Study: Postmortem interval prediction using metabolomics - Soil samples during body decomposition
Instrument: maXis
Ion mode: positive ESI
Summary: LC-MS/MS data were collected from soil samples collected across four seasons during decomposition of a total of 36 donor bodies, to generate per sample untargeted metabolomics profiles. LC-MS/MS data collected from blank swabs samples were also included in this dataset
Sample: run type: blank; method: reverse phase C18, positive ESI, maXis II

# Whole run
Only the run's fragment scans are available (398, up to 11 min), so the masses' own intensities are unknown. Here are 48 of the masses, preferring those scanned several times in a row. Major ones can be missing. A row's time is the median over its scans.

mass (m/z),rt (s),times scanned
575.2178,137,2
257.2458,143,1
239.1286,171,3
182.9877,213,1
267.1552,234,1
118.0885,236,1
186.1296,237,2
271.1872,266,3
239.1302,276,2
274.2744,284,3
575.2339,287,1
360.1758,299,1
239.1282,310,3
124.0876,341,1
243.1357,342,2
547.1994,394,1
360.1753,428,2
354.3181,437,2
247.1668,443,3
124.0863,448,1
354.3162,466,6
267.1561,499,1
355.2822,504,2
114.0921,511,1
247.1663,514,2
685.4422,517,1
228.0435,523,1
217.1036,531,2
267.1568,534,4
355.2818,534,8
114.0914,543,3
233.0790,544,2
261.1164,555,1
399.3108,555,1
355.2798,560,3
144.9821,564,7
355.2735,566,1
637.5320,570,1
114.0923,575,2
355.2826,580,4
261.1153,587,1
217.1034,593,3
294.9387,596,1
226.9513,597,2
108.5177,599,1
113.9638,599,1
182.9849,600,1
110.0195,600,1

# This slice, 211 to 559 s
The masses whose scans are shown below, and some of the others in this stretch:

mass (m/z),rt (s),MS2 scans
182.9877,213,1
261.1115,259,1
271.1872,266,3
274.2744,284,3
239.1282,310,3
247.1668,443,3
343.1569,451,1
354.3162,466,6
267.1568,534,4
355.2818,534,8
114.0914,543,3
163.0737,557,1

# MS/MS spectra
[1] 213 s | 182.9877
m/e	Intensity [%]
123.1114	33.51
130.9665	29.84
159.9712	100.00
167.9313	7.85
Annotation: Likely inorganic or metal-containing ion. This scan alone may not settle the call.

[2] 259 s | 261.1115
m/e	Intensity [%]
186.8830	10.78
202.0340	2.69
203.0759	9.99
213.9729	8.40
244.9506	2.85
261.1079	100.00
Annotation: Best ion formula, uncertain: C13H18NaO4+. This ion alone may not settle the call.

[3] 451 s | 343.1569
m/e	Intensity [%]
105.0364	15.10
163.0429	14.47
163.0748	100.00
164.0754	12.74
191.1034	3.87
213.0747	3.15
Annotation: [M+H]+ of C20H22O5; best candidate, uncertain: Di(propylene glycol) dibenzoate, CC(COCC(C)OC(=O)c1ccccc1)OC(=O)c1ccccc1. This scan alone may not settle the call.
Chance of each structure for C20H22O5 [M+H]+:
  Di(propylene glycol) dibenzoate, CC(COCC(C)OC(=O)c1ccccc1)OC(=O)c1ccccc1 (55%)
  3-(3-benzoyloxypropoxy)propyl benzoate, O=C(OCCCOCCCOC(=O)c1ccccc1)c1ccccc1 (6%)
  2-(2-benzoyloxypropoxy)propyl benzoate, CC(COC(=O)c1ccccc1)OCC(C)OC(=O)c1ccccc1 (6%)
  something else (33%)
Fragment ions:
  163.0748 = C10H11O2+

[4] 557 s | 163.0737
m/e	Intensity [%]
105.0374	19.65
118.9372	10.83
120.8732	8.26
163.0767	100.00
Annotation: Ion formula C10H11O2+; adduct and structure open. This scan alone may not settle the call.

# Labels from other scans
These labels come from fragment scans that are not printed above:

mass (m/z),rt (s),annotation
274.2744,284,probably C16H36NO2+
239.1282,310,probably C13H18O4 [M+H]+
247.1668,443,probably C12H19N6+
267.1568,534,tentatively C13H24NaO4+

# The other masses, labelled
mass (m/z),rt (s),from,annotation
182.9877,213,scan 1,probably an inorganic or metal-containing ion
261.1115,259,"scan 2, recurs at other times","tentatively C13H18NaO4+ (perhaps background, or a peak's tail)"
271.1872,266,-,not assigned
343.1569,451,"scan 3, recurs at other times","tentatively Di(propylene glycol) dibenzoate, C20H22O5 [M+H]+, usually a lab contaminant (perhaps background, or a peak's tail)"
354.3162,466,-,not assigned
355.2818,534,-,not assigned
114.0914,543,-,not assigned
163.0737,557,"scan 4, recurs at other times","probably C10H11O2+ (perhaps background, or a peak's tail)"